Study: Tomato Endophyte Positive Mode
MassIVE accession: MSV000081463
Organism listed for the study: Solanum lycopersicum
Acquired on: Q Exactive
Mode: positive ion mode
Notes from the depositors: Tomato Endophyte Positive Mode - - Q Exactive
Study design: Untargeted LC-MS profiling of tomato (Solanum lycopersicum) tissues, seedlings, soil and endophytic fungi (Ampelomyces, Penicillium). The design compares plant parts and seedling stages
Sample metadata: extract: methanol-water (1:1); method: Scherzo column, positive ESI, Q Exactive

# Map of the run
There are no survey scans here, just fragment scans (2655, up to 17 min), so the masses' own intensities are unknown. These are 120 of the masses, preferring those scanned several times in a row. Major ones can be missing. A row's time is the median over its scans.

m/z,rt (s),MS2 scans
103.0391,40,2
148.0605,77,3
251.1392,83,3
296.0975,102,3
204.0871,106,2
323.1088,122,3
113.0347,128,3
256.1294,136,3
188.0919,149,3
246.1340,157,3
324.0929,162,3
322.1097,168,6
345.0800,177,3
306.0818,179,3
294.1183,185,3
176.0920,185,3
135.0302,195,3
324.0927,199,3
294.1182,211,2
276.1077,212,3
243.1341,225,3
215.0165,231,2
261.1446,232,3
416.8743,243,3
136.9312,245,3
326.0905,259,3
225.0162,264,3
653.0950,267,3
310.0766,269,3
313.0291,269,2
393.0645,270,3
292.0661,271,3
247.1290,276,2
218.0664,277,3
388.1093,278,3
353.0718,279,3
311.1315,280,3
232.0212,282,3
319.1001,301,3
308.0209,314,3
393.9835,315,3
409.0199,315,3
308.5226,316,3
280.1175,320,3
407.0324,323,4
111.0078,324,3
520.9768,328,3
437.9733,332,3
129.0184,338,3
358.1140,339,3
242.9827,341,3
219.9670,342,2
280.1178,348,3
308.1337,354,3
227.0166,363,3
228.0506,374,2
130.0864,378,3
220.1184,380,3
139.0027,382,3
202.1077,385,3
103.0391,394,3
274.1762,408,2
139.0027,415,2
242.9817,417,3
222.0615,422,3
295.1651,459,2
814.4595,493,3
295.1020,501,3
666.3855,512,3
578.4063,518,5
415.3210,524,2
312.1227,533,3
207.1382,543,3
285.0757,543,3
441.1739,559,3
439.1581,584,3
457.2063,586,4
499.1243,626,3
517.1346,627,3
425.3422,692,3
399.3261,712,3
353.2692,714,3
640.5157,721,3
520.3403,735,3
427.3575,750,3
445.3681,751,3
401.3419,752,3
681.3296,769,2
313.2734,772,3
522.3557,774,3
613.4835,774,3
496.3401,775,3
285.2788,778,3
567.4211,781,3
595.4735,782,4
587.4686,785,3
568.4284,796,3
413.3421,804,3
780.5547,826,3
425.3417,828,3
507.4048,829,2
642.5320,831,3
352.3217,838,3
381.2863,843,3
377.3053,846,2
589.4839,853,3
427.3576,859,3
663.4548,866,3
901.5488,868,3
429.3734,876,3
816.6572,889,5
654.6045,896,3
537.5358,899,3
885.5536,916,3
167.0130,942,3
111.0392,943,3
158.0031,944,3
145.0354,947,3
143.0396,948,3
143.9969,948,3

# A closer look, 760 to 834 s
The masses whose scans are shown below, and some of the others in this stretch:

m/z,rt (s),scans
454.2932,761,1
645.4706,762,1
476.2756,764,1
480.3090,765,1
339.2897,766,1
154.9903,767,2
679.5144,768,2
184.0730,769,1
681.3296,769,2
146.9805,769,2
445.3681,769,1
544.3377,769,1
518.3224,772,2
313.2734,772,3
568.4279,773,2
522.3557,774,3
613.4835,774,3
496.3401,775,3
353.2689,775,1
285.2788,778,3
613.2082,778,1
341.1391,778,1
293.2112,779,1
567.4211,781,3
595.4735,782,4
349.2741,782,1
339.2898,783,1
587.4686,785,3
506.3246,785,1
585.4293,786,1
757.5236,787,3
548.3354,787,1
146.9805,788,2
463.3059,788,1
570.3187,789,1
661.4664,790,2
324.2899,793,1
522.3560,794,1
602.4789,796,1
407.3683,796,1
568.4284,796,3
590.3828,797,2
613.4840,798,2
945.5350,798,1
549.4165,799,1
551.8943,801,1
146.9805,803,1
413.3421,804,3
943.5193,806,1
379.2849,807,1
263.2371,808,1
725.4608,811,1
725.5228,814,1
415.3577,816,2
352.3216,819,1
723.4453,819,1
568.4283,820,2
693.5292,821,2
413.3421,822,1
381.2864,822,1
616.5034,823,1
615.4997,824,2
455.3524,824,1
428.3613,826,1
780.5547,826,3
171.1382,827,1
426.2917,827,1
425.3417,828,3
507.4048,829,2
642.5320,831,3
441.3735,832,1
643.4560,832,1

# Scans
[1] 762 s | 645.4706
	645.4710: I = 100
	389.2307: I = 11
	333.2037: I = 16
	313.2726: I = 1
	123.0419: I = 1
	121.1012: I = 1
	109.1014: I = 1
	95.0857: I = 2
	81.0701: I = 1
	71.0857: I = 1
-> Best ion formula, uncertain: C37H66NaO7+. Confidence 0.56.
Assigned peaks: 645.4710: C37H66NaO7+ (precursor); 389.2307: C21H34NaO5+; 333.2037: C18H30NaO4+; 123.0419: C5H8NaO2+; 121.1012: C9H13+; 109.1014: C8H13+; 95.0857: C7H11+; 81.0701: C6H9+; 71.0857: C5H11+

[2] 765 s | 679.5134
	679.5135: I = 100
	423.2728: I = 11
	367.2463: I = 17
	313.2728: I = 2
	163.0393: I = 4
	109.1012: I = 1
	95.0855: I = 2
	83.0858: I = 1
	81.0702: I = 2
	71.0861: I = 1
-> Ion C38H72NaO8+, likely [M+Na]+ of C38H72O8; structure open. Confidence 0.94.
Assigned peaks: 679.5135: C38H72NaO8+ (precursor); 423.2728: C22H40NaO6+; 367.2463: C19H36NaO5+; 313.2728: C19H37O3+; 163.0393: C9H7O3+; 109.1012: C8H13+; 95.0855: C7H11+; 83.0858: C6H11+; 81.0702: C6H9+; 71.0861: C5H11+

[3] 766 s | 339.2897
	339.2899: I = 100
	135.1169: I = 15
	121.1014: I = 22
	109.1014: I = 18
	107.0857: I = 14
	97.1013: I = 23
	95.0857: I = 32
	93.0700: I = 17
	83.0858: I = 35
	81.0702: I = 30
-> Ion formula C21H39O3+; adduct and structure open. Confidence 1.00. Likely class: Glycerolipids.
Assigned peaks: 339.2899: C21H39O3+ (precursor); 135.1169: C10H15+; 121.1014: C9H13+; 109.1014: C8H13+; 107.0857: C8H11+; 97.1013: C7H13+; 95.0857: C7H11+; 93.0700: C7H9+; 83.0858: C6H11+; 81.0702: C6H9+

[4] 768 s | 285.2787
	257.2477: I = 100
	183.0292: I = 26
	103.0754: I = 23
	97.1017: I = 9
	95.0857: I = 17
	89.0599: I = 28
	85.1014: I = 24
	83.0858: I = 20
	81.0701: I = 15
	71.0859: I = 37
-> Tentatively the lipid FA 16:0 ethyl ester (C18H36O2, [M+H]+). Confidence 0.61.
Assigned peaks: 257.2477: C16H33O2+; 103.0754: C5H11O2+; 97.1017: C7H13+; 95.0857: C7H11+; 85.1014: C6H13+; 83.0858: C6H11+; 81.0701: C6H9+; 71.0859: C5H11+

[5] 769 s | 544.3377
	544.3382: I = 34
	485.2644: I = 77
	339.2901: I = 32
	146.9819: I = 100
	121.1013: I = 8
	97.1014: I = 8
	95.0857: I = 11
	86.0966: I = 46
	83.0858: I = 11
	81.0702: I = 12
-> Likely the lipid LPC 18:1 (C26H52NO7P, [M+Na]+). Confidence 0.89.
Assigned peaks: 544.3382: C26H52NNaO7P+ (precursor); 485.2644: C23H43NaO7P+; 339.2901: C21H39O3+; 146.9819: C2H5NaO4P+; 121.1013: C9H13+; 97.1014: C7H13+; 95.0857: C7H11+; 86.0966: C5H12N+; 83.0858: C6H11+; 81.0702: C6H9+

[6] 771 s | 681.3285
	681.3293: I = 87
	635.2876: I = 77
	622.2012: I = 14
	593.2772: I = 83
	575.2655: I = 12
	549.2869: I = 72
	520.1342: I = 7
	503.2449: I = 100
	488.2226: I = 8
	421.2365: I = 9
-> Mass differences fit C2H6O to 635.2876, C5H8O4 to 549.2869. Tentative formulas, best first: C39H53O6S2+ 0.08.

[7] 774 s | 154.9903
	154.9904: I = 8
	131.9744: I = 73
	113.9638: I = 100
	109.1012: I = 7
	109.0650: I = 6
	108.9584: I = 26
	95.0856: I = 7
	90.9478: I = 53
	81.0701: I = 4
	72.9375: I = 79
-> Reads as inorganic or metal-containing ion. Confidence 0.80.

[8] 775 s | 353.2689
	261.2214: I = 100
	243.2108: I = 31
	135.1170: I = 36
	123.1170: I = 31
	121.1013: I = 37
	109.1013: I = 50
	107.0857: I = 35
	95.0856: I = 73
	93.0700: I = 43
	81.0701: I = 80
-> Tentatively the lipid MG 18:3 (C21H36O4, [M+H]+). Confidence 0.57.
Assigned peaks: 261.2214: C18H29O+; 243.2108: C18H27+; 135.1170: C10H15+; 123.1170: C9H15+; 121.1013: C9H13+; 109.1013: C8H13+; 107.0857: C8H11+; 95.0856: C7H11+; 93.0700: C7H9+; 81.0701: C6H9+

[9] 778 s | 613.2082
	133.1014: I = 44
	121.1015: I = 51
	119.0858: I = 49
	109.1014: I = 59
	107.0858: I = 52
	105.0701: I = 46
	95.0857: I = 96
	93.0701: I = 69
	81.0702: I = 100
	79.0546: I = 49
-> Fragments with one fitting formula: 133.1014 C10H13+, 121.1015 C9H13+, 119.0858 C9H11+, 109.1014 C8H13+, 107.0858 C8H11+, 105.0701 C8H9+, 95.0857 C7H11+, 93.0701 C7H9+, 81.0702 C6H9+, 79.0546 C6H7+. Tentative formulas, best first: C35H33O10+ 0.26.

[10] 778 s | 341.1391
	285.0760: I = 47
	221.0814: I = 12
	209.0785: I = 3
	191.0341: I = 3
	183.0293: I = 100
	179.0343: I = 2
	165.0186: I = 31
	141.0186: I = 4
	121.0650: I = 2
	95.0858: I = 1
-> Tentative: 8-Prenylnaringenin (C20H20O5, [M+H]+), CC(C)=CCc1c(O)cc(O)c2c1OC(c1ccc(O)cc1)CC2=O, or a close isomer. Belongs to Phenylpropanoids and polyketides > Flavonoids.
Assigned peaks: 285.0760: C16H13O5+; 221.0814: C12H13O4+; 191.0341: C10H7O4+; 183.0293: C8H7O5+; 179.0343: C9H7O4+; 165.0186: C8H5O4+; 121.0650: C8H9O+

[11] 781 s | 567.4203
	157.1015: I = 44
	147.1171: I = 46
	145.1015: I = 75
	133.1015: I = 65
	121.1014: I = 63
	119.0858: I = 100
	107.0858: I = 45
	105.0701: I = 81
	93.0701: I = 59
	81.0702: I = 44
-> Ion C40H55O2+, likely [M+H]+ of C40H54O2; structure open. Confidence 0.85.
Chance of each structure for C40H54O2 [M+H]+: Diatoxanthin, CC(C#CC1=C(C)CC(O)CC1(C)C)=CC=CC(C)=CC=CC=C(C)C=CC=C(C)C=CC1=C(C)CC(O)CC1(C)C, p=11%; none of these, p=89%
Assigned peaks: 157.1015: C12H13+; 147.1171: C11H15+; 145.1015: C11H13+; 133.1015: C10H13+; 121.1014: C9H13+; 119.0858: C9H11+; 107.0858: C8H11+; 105.0701: C8H9+; 93.0701: C7H9+; 81.0702: C6H9+

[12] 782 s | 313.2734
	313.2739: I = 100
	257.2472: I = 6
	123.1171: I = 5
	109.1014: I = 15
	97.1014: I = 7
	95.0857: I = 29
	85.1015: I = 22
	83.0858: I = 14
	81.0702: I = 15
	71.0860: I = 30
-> Likely the lipid MG 16:0 (C19H38O4, [M+H-H2O]+). Confidence 0.79.
Assigned peaks: 313.2739: C19H37O3+ (precursor); 257.2472: C16H33O2+; 123.1171: C9H15+; 109.1014: C8H13+; 97.1014: C7H13+; 95.0857: C7H11+; 85.1015: C6H13+; 83.0858: C6H11+; 81.0702: C6H9+; 71.0860: C5H11+

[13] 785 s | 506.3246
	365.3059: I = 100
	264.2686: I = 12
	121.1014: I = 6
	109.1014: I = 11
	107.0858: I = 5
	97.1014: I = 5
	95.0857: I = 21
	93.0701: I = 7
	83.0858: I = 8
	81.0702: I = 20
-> [M+H]+ of LPE 20:2, C25H48NO7P (rule-based lipid annotation).
Assigned peaks: 365.3059: C23H41O3+; 264.2686: C18H34N+; 121.1014: C9H13+; 109.1014: C8H13+; 107.0858: C8H11+; 97.1014: C7H13+; 95.0857: C7H11+; 93.0701: C7H9+; 83.0858: C6H11+; 81.0702: C6H9+

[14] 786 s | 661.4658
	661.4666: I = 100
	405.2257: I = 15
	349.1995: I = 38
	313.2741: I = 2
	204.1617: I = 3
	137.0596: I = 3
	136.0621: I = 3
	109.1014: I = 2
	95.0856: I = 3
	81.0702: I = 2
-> Ion C37H66NaO8+, likely [M+Na]+ of C37H66O8; structure open. Confidence 0.98. Likely class: Fatty Acyls.
Chance of each structure for C37H66O8 [M+Na]+: CCCCCC(O)C=CC1C(O)CC(O)C1CC=CCC(=O)OCC(O)COC(=O)CCCCCCCCCCCCC(C)C, p=16%; CCCCCCCCCCCCCCCC(=O)OCC(O)COC(=O)CC=CCC1C(O)CC(O)C1C=CC(O)CCCCC, p=9%; CCCCCC(O)C=CC1C(O)CC(O)C1CC=CCC(=O)OC(CO)COC(=O)CCCCCCCCCCCCC(C)C, p=3%; CCCCCCCCCCCCCCCC(=O)OCC(CO)OC(=O)CC=CCC1C(O)CC(O)C1C=CC(O)CCCCC, p=3%; none of these, p=69%
Assigned peaks: 661.4666: C37H66NaO8+ (precursor); 405.2257: C21H34NaO6+; 349.1995: C18H30NaO5+; 313.2741: C19H37O3+; 137.0596: C8H9O2+; 109.1014: C8H13+; 95.0856: C7H11+; 81.0702: C6H9+

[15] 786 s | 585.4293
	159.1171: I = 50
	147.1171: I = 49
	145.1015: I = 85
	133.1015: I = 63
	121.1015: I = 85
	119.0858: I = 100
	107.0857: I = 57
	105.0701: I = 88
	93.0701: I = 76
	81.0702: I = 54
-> Formula C40H56O3, ion [M+H]+. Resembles Antheraxanthin (CC(C=CC=C(C)C=CC1=C(C)CC(O)CC1(C)C)=CC=CC=C(C)C=CC=C(C)C=CC12OC1(C)CC(O)CC2(C)C) but not peak for peak; possibly an isomer.
Assigned peaks: 159.1171: C12H15+; 147.1171: C11H15+; 145.1015: C11H13+; 133.1015: C10H13+; 121.1015: C9H13+; 119.0858: C9H11+; 107.0857: C8H11+; 105.0701: C8H9+; 93.0701: C7H9+

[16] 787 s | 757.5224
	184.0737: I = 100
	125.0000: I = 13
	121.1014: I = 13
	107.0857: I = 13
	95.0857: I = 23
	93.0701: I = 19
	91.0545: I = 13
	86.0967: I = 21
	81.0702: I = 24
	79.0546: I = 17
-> Fragments with one fitting formula: 121.1014 C9H13+, 107.0857 C8H11+, 95.0857 C7H11+, 93.0701 C7H9+, 91.0545 C7H7+, 86.0967 C5H12N+, 81.0702 C6H9+, 79.0546 C6H7+.

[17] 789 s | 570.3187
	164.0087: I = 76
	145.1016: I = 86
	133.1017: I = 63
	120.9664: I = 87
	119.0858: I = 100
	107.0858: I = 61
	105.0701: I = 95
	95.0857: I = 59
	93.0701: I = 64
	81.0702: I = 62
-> Tentatively the lipid PE 22:2 (C27H50NO8P, [M+Na]+). A better scan would help confirm this. Confidence 0.60.
Assigned peaks: 164.0087: C2H8NNaO4P+; 145.1016: C11H13+; 133.1017: C10H13+; 119.0858: C9H11+; 107.0858: C8H11+; 105.0701: C8H9+; 95.0857: C7H11+; 93.0701: C7H9+; 81.0702: C6H9+

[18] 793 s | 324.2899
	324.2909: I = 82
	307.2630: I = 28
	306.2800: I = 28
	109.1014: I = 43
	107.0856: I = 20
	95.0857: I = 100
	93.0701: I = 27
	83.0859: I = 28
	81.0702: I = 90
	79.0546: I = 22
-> Ion C20H38NO2+, likely [M+H]+ of C20H37NO2; structure open. Confidence 0.97.
Assigned peaks: 324.2909: C20H38NO2+ (precursor); 307.2630: C20H35O2+; 306.2800: C20H36NO+; 109.1014: C8H13+; 107.0856: C8H11+; 95.0857: C7H11+; 93.0701: C7H9+; 83.0859: C6H11+; 81.0702: C6H9+; 79.0546: C6H7+

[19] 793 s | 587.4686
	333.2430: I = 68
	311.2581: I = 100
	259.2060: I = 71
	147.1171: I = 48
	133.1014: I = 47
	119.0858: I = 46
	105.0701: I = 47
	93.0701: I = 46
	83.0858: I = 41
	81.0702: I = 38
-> Best ion formula, uncertain: C37H63O5+. Confidence 0.56.
Assigned peaks: 333.2430: C21H33O3+; 311.2581: C19H35O3+; 259.2060: C18H27O+; 147.1171: C11H15+; 133.1014: C10H13+; 119.0858: C9H11+; 105.0701: C8H9+; 93.0701: C7H9+; 83.0858: C6H11+; 81.0702: C6H9+

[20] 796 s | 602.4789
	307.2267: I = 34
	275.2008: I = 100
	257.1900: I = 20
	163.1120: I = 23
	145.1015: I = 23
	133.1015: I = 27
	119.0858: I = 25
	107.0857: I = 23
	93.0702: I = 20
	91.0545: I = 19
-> Best ion formula, uncertain: C37H64NO5+. Confidence 0.56.
Assigned peaks: 307.2267: C19H31O3+; 275.2008: C18H27O2+; 257.1900: C18H25O+; 163.1120: C11H15O+; 145.1015: C11H13+; 133.1015: C10H13+; 119.0858: C9H11+; 107.0857: C8H11+; 93.0702: C7H9+; 91.0545: C7H7+

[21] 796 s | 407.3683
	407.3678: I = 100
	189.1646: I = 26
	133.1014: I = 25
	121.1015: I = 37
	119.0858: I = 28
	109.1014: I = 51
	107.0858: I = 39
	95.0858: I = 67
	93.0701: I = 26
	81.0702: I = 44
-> Ion formula C30H47+; adduct and structure open. Confidence 0.97.
Assigned peaks: 407.3678: C30H47+ (precursor); 189.1646: C14H21+; 133.1014: C10H13+; 121.1015: C9H13+; 119.0858: C9H11+; 109.1014: C8H13+; 107.0858: C8H11+; 95.0858: C7H11+; 93.0701: C7H9+; 81.0702: C6H9+

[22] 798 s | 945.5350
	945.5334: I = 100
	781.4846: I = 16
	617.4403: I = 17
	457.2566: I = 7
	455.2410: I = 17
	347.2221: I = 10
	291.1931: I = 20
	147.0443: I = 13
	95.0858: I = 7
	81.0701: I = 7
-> Fragments with one fitting formula: 95.0858 C7H11+, 81.0701 C6H9+.

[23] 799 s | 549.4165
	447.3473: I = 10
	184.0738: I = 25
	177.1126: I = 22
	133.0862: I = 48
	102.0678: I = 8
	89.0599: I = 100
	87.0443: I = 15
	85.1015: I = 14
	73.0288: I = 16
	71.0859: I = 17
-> Fragments with one fitting formula: 133.0862 C6H13O3+, 89.0599 C4H9O2+, 87.0443 C4H7O2+, 85.1015 C6H13+, 73.0288 C3H5O2+, 71.0859 C5H11+. Possible markers: 133.0862 (polyethylene glycol unit), 89.0599 (polyethylene glycol unit).

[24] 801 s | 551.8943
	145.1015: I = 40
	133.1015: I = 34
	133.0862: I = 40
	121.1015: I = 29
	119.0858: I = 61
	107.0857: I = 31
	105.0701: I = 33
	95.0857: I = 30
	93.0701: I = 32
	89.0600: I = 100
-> Fragments with one fitting formula: 145.1015 C11H13+, 133.1015 C10H13+, 133.0862 C6H13O3+, 121.1015 C9H13+, 119.0858 C9H11+, 107.0857 C8H11+, 105.0701 C8H9+, 95.0857 C7H11+, 93.0701 C7H9+, 89.0600 C4H9O2+. Possible markers: 133.0862 (polyethylene glycol unit), 89.0600 (polyethylene glycol unit).

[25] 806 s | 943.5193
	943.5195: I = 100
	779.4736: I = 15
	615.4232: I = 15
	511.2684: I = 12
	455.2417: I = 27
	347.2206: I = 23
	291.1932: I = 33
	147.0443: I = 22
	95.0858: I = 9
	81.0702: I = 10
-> Fragments with one fitting formula: 95.0858 C7H11+, 81.0702 C6H9+.

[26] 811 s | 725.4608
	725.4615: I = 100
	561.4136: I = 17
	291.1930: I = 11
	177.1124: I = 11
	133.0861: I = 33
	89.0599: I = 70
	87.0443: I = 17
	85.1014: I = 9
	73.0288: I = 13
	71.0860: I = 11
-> Fragments with one fitting formula: 133.0861 C6H13O3+, 89.0599 C4H9O2+, 87.0443 C4H7O2+, 85.1014 C6H13+, 73.0288 C3H5O2+, 71.0860 C5H11+. Possible markers: 133.0861 (polyethylene glycol unit), 89.0599 (polyethylene glycol unit).

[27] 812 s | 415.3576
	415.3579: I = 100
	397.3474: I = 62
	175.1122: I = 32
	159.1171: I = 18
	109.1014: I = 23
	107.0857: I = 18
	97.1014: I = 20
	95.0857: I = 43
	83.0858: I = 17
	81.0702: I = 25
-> Level 3: related to the [M+H-H2O]+ ion of cholestan-6-oxo-3,5-diol (LMST01010126), CC(C)CCCC(C)C1CCC2C3CC(=O)C4(O)CC(O)CCC4(C)C3CCC12C, with +CH2 (+14.0157 Da). Ion formula C28H47O2+. Suggests one more CH2 (methylated form or homolog). The link is tentative.
Assigned peaks: 415.3579: C28H47O2+ (precursor); 397.3474: C28H45O+; 175.1122: C12H15O+; 159.1171: C12H15+; 109.1014: C8H13+; 107.0857: C8H11+; 97.1014: C7H13+; 95.0857: C7H11+; 83.0858: C6H11+; 81.0702: C6H9+

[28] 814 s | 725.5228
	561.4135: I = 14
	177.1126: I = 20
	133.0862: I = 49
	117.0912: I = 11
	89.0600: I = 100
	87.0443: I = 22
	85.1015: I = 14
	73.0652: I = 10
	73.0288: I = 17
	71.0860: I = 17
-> Fragments with one fitting formula: 133.0862 C6H13O3+, 117.0912 C6H13O2+, 89.0600 C4H9O2+, 87.0443 C4H7O2+, 85.1015 C6H13+, 73.0652 C4H9O+, 73.0288 C3H5O2+, 71.0860 C5H11+. Possible markers: 133.0862 (polyethylene glycol unit), 89.0600 (polyethylene glycol unit). Tentative formulas, best first: C41H73O10+ 0.18.

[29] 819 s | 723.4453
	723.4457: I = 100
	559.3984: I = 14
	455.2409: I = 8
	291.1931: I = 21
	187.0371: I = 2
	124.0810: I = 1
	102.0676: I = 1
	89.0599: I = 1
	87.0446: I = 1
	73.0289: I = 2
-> Ion C41H64NaO9+, likely [M+Na]+ of C41H64O9; structure open. Confidence 0.93.
Assigned peaks: 723.4457: C41H64NaO9+ (precursor); 455.2409: C25H36NaO6+; 291.1931: C16H28NaO3+; 187.0371: C9H8NaO3+; 73.0289: C3H5O2+

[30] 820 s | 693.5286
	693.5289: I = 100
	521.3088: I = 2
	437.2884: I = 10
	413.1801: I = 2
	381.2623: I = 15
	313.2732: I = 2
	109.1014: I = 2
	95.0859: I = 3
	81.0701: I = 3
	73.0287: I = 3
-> Fragments with one fitting formula: 109.1014 C8H13+, 95.0859 C7H11+, 81.0701 C6H9+, 73.0287 C3H5O2+. Tentative formulas, best first: C39H74NaO8+ 0.11.

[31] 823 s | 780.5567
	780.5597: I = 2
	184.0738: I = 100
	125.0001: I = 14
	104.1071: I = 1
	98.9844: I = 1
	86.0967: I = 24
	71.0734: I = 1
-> phosphatidylcholine; PC 36:5; C44H78NO8P; [M+H]+.
Assigned peaks: 780.5597: C44H79NO8P+ (precursor); 184.0738: C5H15NO4P+; 125.0001: C2H6O4P+; 86.0967: C5H12N+

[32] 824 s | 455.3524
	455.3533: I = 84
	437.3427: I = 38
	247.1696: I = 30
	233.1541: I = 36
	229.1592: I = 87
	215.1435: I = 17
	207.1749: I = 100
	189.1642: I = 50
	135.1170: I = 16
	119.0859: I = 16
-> Ion formula C30H47O3+; adduct and structure open. Confidence 1.00. Likely class: Prenol lipids.
Assigned peaks: 455.3533: C30H47O3+ (precursor); 437.3427: C30H45O2+; 247.1696: C16H23O2+; 233.1541: C15H21O2+; 229.1592: C16H21O+; 215.1435: C15H19O+; 207.1749: C14H23O+; 189.1642: C14H21+; 135.1170: C10H15+; 119.0859: C9H11+

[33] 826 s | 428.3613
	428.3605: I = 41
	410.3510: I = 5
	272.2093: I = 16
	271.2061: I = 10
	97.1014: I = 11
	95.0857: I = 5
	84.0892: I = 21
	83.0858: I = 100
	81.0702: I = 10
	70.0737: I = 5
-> Best ion formula, uncertain: C29H47O2+. The selected precursor is its M+1 isotope peak. Confidence 0.66.

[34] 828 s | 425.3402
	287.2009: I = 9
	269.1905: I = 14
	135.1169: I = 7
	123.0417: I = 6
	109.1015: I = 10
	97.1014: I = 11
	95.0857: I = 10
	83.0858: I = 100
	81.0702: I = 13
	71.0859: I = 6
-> Ion C29H45O2+, likely [M+H]+ of C29H44O2; structure open. Confidence 0.86. Likely class: Steroids and steroid derivatives.
Chance of each structure for C29H44O2 [M+H]+: stigmasta-4,22-diene-3,6-dione, CCC(C=CC(C)C1CCC2C3CC(=O)C4=CC(=O)CCC4(C)C3CCC12C)C(C)C, p=43%; CCC(C=CC(C)C1CCC2C3CC=C4CC(=O)CCC4(C)C3C(=O)CC12C)C(C)C, p=6%; none of these, p=51%
Assigned peaks: 287.2009: C19H27O2+; 269.1905: C19H25O+; 135.1169: C10H15+; 109.1015: C8H13+; 97.1014: C7H13+; 95.0857: C7H11+; 83.0858: C6H11+; 81.0702: C6H9+; 71.0859: C5H11+

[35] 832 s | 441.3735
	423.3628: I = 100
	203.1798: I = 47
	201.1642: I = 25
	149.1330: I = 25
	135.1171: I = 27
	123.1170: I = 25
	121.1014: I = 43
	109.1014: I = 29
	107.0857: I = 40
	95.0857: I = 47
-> Ion formula C30H49O2+; adduct and structure open. Confidence 1.00. Likely class: Prenol lipids.
Assigned peaks: 423.3628: C30H47O+; 203.1798: C15H23+; 201.1642: C15H21+; 149.1330: C11H17+; 135.1171: C10H15+; 123.1170: C9H15+; 121.1014: C9H13+; 109.1014: C8H13+; 107.0857: C8H11+; 95.0857: C7H11+

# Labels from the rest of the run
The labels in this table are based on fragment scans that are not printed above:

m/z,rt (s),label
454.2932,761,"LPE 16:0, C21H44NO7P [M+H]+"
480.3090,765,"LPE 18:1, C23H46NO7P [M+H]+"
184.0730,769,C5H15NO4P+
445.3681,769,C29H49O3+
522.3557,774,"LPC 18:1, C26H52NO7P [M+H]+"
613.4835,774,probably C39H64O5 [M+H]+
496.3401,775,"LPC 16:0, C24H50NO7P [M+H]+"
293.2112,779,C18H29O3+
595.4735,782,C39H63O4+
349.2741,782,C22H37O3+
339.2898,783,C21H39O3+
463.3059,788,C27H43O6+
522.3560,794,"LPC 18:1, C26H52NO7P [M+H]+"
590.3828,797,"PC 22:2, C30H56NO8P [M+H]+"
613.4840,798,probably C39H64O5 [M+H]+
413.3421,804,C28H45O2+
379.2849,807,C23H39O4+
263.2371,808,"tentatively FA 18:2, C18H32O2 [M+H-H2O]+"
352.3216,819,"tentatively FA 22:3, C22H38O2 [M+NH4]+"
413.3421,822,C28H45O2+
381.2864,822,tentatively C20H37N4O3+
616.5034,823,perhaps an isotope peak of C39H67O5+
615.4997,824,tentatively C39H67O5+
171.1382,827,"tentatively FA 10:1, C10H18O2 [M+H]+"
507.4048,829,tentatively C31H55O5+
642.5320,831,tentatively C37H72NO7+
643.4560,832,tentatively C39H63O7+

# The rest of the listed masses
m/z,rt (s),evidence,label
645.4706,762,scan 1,tentatively C37H66NaO7+
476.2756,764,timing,probably [M+Na]+ of the molecule that gives 454.2932 (LPE 16:0)
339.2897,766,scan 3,C21H39O3+
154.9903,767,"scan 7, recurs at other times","probably an inorganic or metal-containing ion (perhaps background, or a peak's tail)"
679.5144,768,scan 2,probably C38H72O8 [M+Na]+
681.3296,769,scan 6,not assigned
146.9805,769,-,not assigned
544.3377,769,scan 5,"likely LPC 18:1, C26H52NO7P [M+Na]+"
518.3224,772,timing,probably [M+Na]+ of the molecule that gives 496.3401 (LPC 16:0)
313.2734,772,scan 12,"likely MG 16:0, C19H38O4 [M+H-H2O]+"
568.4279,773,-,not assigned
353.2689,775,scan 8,"tentatively MG 18:3, C21H36O4 [M+H]+"
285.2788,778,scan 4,"tentatively FA 16:0 ethyl ester, C18H36O2 [M+H]+"
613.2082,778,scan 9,not assigned
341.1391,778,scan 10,"tentatively 8-Prenylnaringenin or an isomer, C20H20O5 [M+H]+"
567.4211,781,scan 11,probably C40H54O2 [M+H]+
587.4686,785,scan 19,tentatively C37H63O5+
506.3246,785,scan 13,"LPE 20:2, C25H48NO7P [M+H]+"
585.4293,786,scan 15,"tentatively Antheraxanthin or an isomer, C40H56O3 [M+H]+"
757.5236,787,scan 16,not assigned
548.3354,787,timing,probably [M+H]+ of the molecule that gives 570.3187 (tentatively PE 22:2)
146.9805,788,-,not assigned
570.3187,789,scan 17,"tentatively PE 22:2, C27H50NO8P [M+Na]+"
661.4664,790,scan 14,probably C37H66O8 [M+Na]+
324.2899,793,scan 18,probably C20H37NO2 [M+H]+
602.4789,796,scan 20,tentatively C37H64NO5+
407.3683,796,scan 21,C30H47+
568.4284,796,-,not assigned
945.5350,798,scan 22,not assigned
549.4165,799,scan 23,not assigned
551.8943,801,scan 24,not assigned
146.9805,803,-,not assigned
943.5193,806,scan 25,not assigned
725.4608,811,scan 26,not assigned
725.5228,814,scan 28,not assigned
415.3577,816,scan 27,C28H47O2+
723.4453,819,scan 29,probably C41H64O9 [M+Na]+
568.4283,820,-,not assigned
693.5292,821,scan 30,not assigned
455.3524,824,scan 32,C30H47O3+
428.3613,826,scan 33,perhaps an isotope peak of C29H47O2+
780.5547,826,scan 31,"PC 36:5, C44H78NO8P [M+H]+"
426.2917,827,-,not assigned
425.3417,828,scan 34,probably C29H44O2 [M+H]+
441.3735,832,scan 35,C30H49O2+

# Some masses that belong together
- At 761 s, 2 masses probably come from one molecule, LPE 16:0 (C21H44NO7P): 454.2932 [M+H]+ and 476.2756 [M+Na]+.
- At 775 s, 2 masses probably come from one molecule, LPC 16:0 (C24H50NO7P): 496.3401 [M+H]+ and 518.3224 [M+Na]+.
- At 789 s, 2 masses probably come from one molecule, tentatively PE 22:2 (C27H50NO8P): 570.3187 [M+Na]+ and 548.3354 [M+H]+.